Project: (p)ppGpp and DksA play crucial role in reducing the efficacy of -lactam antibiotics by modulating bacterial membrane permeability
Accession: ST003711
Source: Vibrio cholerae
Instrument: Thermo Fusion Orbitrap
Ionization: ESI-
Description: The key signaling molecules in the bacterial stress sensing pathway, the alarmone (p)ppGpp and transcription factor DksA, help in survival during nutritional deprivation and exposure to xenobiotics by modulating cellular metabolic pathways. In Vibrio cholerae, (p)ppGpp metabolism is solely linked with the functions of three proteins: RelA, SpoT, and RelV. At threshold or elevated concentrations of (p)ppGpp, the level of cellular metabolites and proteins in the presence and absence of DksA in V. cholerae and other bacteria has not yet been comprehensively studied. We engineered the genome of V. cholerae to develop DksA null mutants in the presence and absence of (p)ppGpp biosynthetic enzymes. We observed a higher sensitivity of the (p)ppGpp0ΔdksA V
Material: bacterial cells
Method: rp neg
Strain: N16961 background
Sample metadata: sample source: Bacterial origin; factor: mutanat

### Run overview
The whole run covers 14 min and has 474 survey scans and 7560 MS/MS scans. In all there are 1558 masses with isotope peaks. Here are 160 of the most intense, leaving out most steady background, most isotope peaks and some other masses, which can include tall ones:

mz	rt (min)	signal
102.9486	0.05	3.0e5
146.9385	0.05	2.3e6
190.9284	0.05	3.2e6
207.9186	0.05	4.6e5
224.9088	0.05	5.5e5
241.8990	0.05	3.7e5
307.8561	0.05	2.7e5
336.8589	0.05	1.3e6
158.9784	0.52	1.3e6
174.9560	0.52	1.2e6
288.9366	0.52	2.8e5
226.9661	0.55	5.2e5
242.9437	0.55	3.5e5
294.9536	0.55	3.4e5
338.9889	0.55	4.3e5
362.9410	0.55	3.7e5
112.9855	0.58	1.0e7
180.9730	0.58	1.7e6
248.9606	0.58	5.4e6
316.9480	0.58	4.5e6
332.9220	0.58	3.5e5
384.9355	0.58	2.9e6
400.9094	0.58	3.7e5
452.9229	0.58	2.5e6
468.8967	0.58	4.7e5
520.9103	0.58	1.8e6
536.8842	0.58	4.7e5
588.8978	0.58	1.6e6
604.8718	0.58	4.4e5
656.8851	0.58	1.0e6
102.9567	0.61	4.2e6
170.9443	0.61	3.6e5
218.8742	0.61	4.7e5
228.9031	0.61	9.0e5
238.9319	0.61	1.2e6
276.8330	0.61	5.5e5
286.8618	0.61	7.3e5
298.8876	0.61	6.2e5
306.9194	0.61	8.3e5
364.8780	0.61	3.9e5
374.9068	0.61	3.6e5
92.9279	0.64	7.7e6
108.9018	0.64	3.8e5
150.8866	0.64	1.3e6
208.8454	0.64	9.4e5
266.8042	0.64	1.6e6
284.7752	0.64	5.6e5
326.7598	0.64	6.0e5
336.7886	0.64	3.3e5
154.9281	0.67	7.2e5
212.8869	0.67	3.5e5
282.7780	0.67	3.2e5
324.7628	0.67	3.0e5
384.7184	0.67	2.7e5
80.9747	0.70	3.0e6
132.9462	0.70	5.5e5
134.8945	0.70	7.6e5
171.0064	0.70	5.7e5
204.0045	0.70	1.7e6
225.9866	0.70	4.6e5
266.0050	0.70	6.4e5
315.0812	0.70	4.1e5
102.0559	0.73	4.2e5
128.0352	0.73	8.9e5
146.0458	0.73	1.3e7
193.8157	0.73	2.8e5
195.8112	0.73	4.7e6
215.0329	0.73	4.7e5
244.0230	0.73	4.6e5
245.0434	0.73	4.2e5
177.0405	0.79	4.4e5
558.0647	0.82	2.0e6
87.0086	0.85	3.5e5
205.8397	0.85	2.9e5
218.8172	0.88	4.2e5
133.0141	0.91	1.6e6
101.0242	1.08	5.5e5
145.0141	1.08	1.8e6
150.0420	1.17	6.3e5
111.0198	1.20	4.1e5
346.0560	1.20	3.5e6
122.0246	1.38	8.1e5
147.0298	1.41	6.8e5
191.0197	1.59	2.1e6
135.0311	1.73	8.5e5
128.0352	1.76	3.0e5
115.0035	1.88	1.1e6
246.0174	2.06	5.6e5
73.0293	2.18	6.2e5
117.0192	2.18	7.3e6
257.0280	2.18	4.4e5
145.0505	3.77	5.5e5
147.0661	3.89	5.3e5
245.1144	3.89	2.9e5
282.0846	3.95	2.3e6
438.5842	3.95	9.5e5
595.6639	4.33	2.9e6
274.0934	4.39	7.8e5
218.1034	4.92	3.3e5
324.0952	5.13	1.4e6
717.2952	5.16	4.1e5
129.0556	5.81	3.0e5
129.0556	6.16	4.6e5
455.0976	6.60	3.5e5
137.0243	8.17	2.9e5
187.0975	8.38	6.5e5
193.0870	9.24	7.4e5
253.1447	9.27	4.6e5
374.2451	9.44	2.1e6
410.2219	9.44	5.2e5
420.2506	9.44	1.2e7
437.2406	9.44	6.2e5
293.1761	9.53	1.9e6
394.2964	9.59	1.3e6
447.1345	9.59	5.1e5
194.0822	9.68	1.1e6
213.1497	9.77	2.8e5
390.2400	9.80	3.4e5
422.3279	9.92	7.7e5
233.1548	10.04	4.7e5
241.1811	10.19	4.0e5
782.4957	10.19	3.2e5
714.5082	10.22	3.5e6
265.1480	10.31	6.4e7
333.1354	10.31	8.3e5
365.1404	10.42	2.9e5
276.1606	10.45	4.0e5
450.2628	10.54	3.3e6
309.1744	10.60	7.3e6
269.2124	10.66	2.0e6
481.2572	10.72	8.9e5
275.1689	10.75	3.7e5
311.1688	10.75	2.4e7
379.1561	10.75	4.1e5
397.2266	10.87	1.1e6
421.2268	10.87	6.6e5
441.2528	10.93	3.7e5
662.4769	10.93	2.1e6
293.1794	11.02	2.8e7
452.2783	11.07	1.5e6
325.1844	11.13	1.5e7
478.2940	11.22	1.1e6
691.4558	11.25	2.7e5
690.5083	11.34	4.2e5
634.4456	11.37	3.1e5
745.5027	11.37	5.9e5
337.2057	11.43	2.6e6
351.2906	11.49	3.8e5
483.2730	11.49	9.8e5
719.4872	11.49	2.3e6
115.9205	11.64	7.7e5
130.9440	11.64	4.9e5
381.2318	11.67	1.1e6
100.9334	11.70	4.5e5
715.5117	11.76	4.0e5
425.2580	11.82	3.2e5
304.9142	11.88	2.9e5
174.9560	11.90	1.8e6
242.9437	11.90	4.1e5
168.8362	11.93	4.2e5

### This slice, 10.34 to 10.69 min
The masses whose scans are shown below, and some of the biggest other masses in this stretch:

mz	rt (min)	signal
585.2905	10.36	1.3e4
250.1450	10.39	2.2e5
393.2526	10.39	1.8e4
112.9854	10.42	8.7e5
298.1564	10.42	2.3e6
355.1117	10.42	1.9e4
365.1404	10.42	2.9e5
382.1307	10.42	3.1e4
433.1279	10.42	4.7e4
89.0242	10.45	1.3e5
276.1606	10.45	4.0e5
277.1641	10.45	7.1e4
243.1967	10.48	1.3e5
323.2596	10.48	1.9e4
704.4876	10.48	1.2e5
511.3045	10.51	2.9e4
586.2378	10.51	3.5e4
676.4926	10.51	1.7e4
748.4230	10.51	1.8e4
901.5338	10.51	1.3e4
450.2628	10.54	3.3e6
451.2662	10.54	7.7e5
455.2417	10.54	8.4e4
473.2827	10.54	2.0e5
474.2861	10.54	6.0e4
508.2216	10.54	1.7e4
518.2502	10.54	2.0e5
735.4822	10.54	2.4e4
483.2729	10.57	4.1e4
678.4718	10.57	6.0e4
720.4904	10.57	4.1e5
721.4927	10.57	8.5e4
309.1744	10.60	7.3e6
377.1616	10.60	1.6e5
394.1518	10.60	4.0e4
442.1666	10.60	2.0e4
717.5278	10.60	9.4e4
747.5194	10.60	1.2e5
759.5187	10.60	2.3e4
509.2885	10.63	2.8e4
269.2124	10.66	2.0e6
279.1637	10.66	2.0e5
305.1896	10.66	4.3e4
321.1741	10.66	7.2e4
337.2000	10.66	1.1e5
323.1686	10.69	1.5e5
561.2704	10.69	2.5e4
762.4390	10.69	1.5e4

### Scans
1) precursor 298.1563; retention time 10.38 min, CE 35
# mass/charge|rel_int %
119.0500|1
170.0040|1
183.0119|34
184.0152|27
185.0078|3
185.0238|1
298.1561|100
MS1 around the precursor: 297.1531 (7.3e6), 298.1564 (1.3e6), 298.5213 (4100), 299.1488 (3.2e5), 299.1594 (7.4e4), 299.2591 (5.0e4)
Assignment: C16H25O3S-; most likely C16H26O3S as [M-H]-. No structure assigned. Estimated probability 0.93. Class: Benzene and substituted derivatives. What was isolated is the M+1 isotope of that ion.

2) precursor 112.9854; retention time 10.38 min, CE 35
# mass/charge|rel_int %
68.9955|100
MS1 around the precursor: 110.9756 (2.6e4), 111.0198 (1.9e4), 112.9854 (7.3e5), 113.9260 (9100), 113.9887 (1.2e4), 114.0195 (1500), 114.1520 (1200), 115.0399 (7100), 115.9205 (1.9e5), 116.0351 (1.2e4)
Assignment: Likely Trifluoroacetic acid, O=C(O)C(F)(F)F (C2HF3O2, [M-H]-). Estimated probability 0.81. Class: Carboxylic acids and derivatives.
Peaks: 68.9955 CF3-
Structure candidates for C2HF3O2 [M-H]-, most likely first: 0.81 Trifluoroacetic acid, O=C(O)C(F)(F)F; 0.19 not listed

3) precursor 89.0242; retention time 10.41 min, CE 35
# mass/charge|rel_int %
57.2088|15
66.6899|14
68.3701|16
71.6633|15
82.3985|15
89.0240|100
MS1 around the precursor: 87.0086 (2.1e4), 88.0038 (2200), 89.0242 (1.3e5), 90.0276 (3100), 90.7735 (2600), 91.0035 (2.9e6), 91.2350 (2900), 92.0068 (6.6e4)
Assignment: Ion formula probably C3H5O3-. May be an in-source fragment.

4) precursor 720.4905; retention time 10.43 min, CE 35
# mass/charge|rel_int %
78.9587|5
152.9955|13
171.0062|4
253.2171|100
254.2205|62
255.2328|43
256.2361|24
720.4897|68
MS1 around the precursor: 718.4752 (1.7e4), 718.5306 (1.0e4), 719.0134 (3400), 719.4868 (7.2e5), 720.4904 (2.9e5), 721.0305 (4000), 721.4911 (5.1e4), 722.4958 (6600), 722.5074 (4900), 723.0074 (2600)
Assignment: Ion formula probably C38H72O10P-.

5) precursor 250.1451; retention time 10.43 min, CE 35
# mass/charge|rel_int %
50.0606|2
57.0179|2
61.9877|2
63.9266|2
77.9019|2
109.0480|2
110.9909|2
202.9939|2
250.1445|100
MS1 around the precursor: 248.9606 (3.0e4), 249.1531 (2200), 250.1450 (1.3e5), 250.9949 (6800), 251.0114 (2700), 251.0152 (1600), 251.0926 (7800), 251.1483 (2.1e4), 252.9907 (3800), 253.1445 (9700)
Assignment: Ion formula probably C14H20NO3-. This scan alone may not settle the call.

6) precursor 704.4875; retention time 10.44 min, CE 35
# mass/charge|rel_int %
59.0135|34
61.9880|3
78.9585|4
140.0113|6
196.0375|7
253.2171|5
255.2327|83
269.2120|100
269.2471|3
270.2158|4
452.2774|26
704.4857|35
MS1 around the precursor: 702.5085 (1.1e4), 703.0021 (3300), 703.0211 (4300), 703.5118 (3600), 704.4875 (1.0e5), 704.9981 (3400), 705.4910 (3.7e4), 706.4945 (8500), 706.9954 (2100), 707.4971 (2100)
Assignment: A weak lead: PE 32:1;O, C37H72NO9P, [M-H]-. Estimated probability 0.62.
Peaks: 59.0135 C2H3O2-; 78.9585 O3P-; 140.0113 C2H7NO4P-; 196.0375 C5H11NO5P-; 253.2171 C16H29O2-; 255.2327 C16H31O2-; 269.2120 C16H29O3-; 452.2774 C21H43NO7P-; 704.4857 precursor

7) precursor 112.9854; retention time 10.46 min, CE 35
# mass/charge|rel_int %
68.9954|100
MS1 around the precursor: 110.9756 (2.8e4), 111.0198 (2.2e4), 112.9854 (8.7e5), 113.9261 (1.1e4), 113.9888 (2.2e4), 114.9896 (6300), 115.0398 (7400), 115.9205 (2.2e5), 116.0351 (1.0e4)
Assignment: Likely Trifluoroacetic acid, O=C(O)C(F)(F)F (C2HF3O2, [M-H]-). Estimated probability 0.81. Class: Carboxylic acids and derivatives.
Peaks: 68.9954 CF3-
Structure candidates for C2HF3O2 [M-H]-, most likely first: 0.81 Trifluoroacetic acid, O=C(O)C(F)(F)F; 0.19 not listed

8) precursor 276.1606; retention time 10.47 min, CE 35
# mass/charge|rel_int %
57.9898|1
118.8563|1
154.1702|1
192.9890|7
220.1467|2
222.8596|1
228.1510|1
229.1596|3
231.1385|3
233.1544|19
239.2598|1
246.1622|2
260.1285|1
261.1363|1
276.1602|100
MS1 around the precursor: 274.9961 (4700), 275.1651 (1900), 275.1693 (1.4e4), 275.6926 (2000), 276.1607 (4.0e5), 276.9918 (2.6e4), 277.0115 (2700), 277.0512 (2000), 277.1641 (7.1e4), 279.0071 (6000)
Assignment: Likely 2,6-ditert-butyl-4-[(E)-2-nitroethenyl]phenol, CC(C)(C)c1cc(C=C[N+](=O)[O-])cc(C(C)(C)C)c1O (C16H23NO3, [M-H]-). Estimated probability 0.72. Class: Benzene and substituted derivatives.
Peaks: 231.1385 C15H19O2-; 233.1544 C15H21O2-; 260.1285 C15H18NO3-; 276.1602 precursor
Structure candidates for C16H23NO3 [M-H]-, most likely first: 0.72 2,6-ditert-butyl-4-[(E)-2-nitroethenyl]phenol, CC(C)(C)c1cc(C=C[N+](=O)[O-])cc(C(C)(C)C)c1O; 0.28 not listed

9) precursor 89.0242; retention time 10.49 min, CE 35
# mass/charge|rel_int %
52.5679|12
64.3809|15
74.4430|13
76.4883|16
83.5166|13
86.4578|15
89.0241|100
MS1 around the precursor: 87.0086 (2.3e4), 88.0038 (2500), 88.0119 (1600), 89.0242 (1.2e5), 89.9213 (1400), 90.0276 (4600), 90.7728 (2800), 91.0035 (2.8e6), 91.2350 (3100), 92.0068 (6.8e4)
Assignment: Ion formula probably C3H5O3-. May be an in-source fragment.

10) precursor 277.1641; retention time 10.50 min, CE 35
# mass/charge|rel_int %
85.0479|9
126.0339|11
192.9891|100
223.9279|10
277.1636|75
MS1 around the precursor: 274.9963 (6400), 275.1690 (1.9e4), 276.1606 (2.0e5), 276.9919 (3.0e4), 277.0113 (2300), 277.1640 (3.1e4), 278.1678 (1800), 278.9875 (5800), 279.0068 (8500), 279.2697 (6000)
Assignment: The ion is C16H22NO3-. What was isolated is the M+1 isotope of that ion. The spectrum may be mixed.

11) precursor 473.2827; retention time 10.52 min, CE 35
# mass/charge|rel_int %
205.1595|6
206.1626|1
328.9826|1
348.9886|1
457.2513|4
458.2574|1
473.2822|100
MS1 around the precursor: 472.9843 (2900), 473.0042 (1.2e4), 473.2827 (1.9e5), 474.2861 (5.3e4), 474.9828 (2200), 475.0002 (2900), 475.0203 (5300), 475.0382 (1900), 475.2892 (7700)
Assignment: C28H42O4P-; most likely C28H43O4P as [M-H]-. No structure assigned. This scan alone may not settle the call. Estimated probability 0.92.
Peaks: 205.1595 C14H21O-; 457.2513 C27H38O4P-; 473.2822 precursor
Structure candidates for C28H43O4P [M-H]-, most likely first: 0.39 bis(2,4-ditert-butylphenyl) hydrogen phosphate, CC(C)(C)c1ccc(OP(=O)(O)Oc2ccc(C(C)(C)C)cc2C(C)(C)C)c(C(C)(C)C)c1; 0.10 bis(3,5-ditert-butyl-4-hydroxyphenyl)phosphinic acid, CC(C)(C)c1cc(P(=O)(O)c2cc(C(C)(C)C)c(O)c(C(C)(C)C)c2)cc(C(C)(C)C)c1O; 0.04 bis(3,5-ditert-butylphenyl) hydrogen phosphate, CC(C)(C)c1cc(OP(=O)(O)Oc2cc(C(C)(C)C)cc(C(C)(C)C)c2)cc(C(C)(C)C)c1; 0.47 not listed

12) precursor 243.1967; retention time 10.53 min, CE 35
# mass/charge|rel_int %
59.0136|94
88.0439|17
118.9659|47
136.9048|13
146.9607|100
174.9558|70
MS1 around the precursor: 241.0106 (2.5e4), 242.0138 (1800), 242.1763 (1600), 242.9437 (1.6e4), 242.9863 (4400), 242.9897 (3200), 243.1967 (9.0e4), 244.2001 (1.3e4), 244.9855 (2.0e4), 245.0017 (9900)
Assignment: C14H27O3-; most likely C14H28O3 as [M-H]-. No structure assigned. Much of the strong signal is not assigned to this ion.

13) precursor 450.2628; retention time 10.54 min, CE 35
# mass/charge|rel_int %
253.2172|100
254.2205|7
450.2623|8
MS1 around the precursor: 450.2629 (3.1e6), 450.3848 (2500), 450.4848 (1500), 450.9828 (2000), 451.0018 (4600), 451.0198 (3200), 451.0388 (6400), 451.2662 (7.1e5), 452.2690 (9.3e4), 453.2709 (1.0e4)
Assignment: lysophosphatidylethanolamine; LPE 16:1; C21H42NO7P; [M-H]-. Double-bond position and branching are not determined.
Peaks: 253.2172 C16H29O2-; 450.2623 precursor

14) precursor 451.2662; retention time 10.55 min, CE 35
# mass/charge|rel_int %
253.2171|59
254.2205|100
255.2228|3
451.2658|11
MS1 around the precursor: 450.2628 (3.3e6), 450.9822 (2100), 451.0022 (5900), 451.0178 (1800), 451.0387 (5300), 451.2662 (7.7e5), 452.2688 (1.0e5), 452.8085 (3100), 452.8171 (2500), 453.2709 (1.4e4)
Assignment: The ion is C21H41NO7P-. What was isolated is the M+1 isotope of that ion.

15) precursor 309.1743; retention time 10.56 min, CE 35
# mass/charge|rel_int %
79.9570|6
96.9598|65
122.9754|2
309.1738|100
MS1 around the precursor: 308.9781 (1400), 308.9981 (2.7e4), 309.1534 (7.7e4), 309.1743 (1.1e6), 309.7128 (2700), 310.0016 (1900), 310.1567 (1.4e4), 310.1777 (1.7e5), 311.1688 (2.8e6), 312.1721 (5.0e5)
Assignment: Likely C12-ae1s (tentative), CCCCCCCCCCCCOCCOS(=O)(=O)O or a close isomer (C14H30O5S, [M-H]-). Estimated probability 0.81. Class: Organic sulfuric acids and derivatives.
Peaks: 96.9598 HO4S-; 309.1738 precursor

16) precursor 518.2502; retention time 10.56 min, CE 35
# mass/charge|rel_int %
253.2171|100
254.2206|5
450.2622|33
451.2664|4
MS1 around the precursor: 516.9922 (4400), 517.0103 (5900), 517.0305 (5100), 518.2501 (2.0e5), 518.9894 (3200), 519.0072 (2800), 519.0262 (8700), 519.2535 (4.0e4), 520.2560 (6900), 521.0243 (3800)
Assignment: Appears at about the same time as scan 13, and together they fit one molecule, C21H42NO7P, as [M-H]- there and [M-H+HCOONa]- here. A weak lead: LPE 16:1, C21H42NO7P, [M-H+HCOONa]-. Another ion of the same compound would help confirm this. Estimated probability 0.60.
Peaks: 253.2171 C16H29O2-; 450.2622 C21H41NO7P-

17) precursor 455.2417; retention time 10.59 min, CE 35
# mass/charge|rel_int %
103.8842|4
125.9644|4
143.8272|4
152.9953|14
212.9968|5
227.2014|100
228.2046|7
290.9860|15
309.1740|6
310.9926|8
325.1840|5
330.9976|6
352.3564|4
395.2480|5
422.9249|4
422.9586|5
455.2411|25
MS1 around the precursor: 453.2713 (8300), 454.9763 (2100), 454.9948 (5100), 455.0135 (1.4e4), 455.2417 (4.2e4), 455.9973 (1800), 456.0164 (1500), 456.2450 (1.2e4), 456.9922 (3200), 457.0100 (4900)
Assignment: Likely the lipid LPG 14:0 (C20H41O9P, [M-H]-). This scan alone may not settle the call. Estimated probability 0.73.
Peaks: 152.9953 C3H6O5P-; 227.2014 C14H27O2-; 455.2411 precursor

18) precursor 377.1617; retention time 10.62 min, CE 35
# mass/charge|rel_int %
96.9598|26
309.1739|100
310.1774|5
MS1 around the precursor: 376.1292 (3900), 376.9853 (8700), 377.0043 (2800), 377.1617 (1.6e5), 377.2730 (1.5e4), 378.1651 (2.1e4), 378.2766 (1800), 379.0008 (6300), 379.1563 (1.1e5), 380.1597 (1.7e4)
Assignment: Appears at about the same time as scan 15, and together they fit one molecule, C14H30O5S, as [M-H]- there and [M-H+HCOONa]- here. Likely C12-ae1s (tentative), CCCCCCCCCCCCOCCOS(=O)(=O)O or a close isomer (C14H30O5S, [M-H+HCOONa]-). Estimated probability 0.76. Class: Organic sulfuric acids and derivatives. Another ion of the same compound would help confirm this.
Peaks: 96.9598 HO4S-; 309.1739 C14H29O5S-

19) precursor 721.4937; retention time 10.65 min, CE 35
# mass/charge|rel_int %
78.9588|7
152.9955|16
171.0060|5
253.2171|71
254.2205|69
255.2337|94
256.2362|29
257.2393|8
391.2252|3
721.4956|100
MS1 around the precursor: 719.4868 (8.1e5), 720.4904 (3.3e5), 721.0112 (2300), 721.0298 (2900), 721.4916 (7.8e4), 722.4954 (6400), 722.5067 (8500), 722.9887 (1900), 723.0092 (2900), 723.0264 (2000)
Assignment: The ion is C38H72O10P-. What was isolated is the M+2 isotope of that ion.

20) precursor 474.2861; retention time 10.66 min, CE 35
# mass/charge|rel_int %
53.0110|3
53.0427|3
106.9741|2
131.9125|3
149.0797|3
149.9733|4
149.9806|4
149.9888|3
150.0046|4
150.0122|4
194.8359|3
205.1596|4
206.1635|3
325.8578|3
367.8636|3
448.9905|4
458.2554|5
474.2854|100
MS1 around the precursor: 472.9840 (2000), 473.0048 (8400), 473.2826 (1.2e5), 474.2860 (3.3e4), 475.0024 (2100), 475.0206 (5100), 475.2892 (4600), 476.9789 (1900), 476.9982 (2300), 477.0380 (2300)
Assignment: The ion is C28H42O4P-. What was isolated is the M+1 isotope of that ion.

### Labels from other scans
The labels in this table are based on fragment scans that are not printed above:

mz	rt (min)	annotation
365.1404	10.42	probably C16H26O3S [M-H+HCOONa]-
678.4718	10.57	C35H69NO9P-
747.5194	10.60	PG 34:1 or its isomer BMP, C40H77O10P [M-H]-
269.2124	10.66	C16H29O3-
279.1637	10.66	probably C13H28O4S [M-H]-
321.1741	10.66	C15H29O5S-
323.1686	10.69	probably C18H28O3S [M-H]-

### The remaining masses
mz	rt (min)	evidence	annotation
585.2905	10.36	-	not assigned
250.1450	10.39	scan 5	tentatively C14H20NO3-
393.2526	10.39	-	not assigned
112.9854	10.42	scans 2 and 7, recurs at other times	likely Trifluoroacetic acid, C2HF3O2 [M-H]-, usually a lab contaminant (perhaps background, or a peak's tail)
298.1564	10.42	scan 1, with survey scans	probably an isotope peak of 297.1531
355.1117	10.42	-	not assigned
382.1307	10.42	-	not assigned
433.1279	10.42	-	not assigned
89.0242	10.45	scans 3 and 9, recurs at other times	tentatively C3H5O3- (perhaps background, or a peak's tail)
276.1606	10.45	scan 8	likely 2,6-ditert-butyl-4-[(E)-2-nitroethenyl]phenol, C16H23NO3 [M-H]-, usually a lab contaminant
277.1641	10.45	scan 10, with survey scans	probably an isotope peak of 276.1606
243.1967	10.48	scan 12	probably C14H28O3 [M-H]- (the spectrum may be mixed)
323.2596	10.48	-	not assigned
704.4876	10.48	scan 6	tentatively PE 32:1;O, C37H72NO9P [M-H]-
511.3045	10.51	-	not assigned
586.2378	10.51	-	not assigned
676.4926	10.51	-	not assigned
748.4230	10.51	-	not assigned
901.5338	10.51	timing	probably [2M-H]- of the molecule that gives 450.2628 (LPE 16:1)
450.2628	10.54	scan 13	LPE 16:1, C21H42NO7P [M-H]-
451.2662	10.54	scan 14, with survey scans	probably an isotope peak of 450.2628
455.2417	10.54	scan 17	likely LPG 14:0, C20H41O9P [M-H]-
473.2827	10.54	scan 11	probably C28H43O4P [M-H]-
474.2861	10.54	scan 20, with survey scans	probably an isotope peak of 473.2827
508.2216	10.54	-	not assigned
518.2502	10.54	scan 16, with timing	probably [M-H+HCOONa]- of the molecule that gives 450.2628 (LPE 16:1)
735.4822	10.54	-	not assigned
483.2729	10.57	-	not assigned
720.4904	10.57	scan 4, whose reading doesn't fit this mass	not assigned
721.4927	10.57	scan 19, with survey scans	probably an isotope peak of 720.4904
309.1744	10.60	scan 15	likely C12-ae1s (tentative) or an isomer, C14H30O5S [M-H]-, usually a lab contaminant
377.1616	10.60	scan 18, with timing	probably [M-H+HCOONa]- of the molecule that gives 309.1744 (likely C12-ae1s (tentative) or an isomer), usually a lab contaminant
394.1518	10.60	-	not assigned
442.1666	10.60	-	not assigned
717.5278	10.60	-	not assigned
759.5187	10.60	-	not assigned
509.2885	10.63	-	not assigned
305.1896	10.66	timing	probably [M+Cl]- of the molecule that gives 269.2124 (C16H30O3)
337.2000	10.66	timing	probably [M-H+HCOONa]- of the molecule that gives 269.2124 (C16H30O3)
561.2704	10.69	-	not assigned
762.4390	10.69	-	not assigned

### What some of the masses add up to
- At 10.54 min, 3 masses probably come from one molecule, LPE 16:1 (C21H42NO7P): 450.2628 [M-H]-, 518.2502 [M-H+HCOONa]- and 901.5338 [2M-H]-.
- At 10.60 min, 2 masses probably come from one molecule, likely C12-ae1s (tentative) or an isomer (C14H30O5S), usually a lab contaminant: 309.1744 [M-H]- and 377.1616 [M-H+HCOONa]-.
- At 10.66 min, 3 masses probably come from one molecule, C16H30O3: 269.2124 [M-H]-, 305.1896 [M+Cl]- and 337.2000 [M-H+HCOONa]-.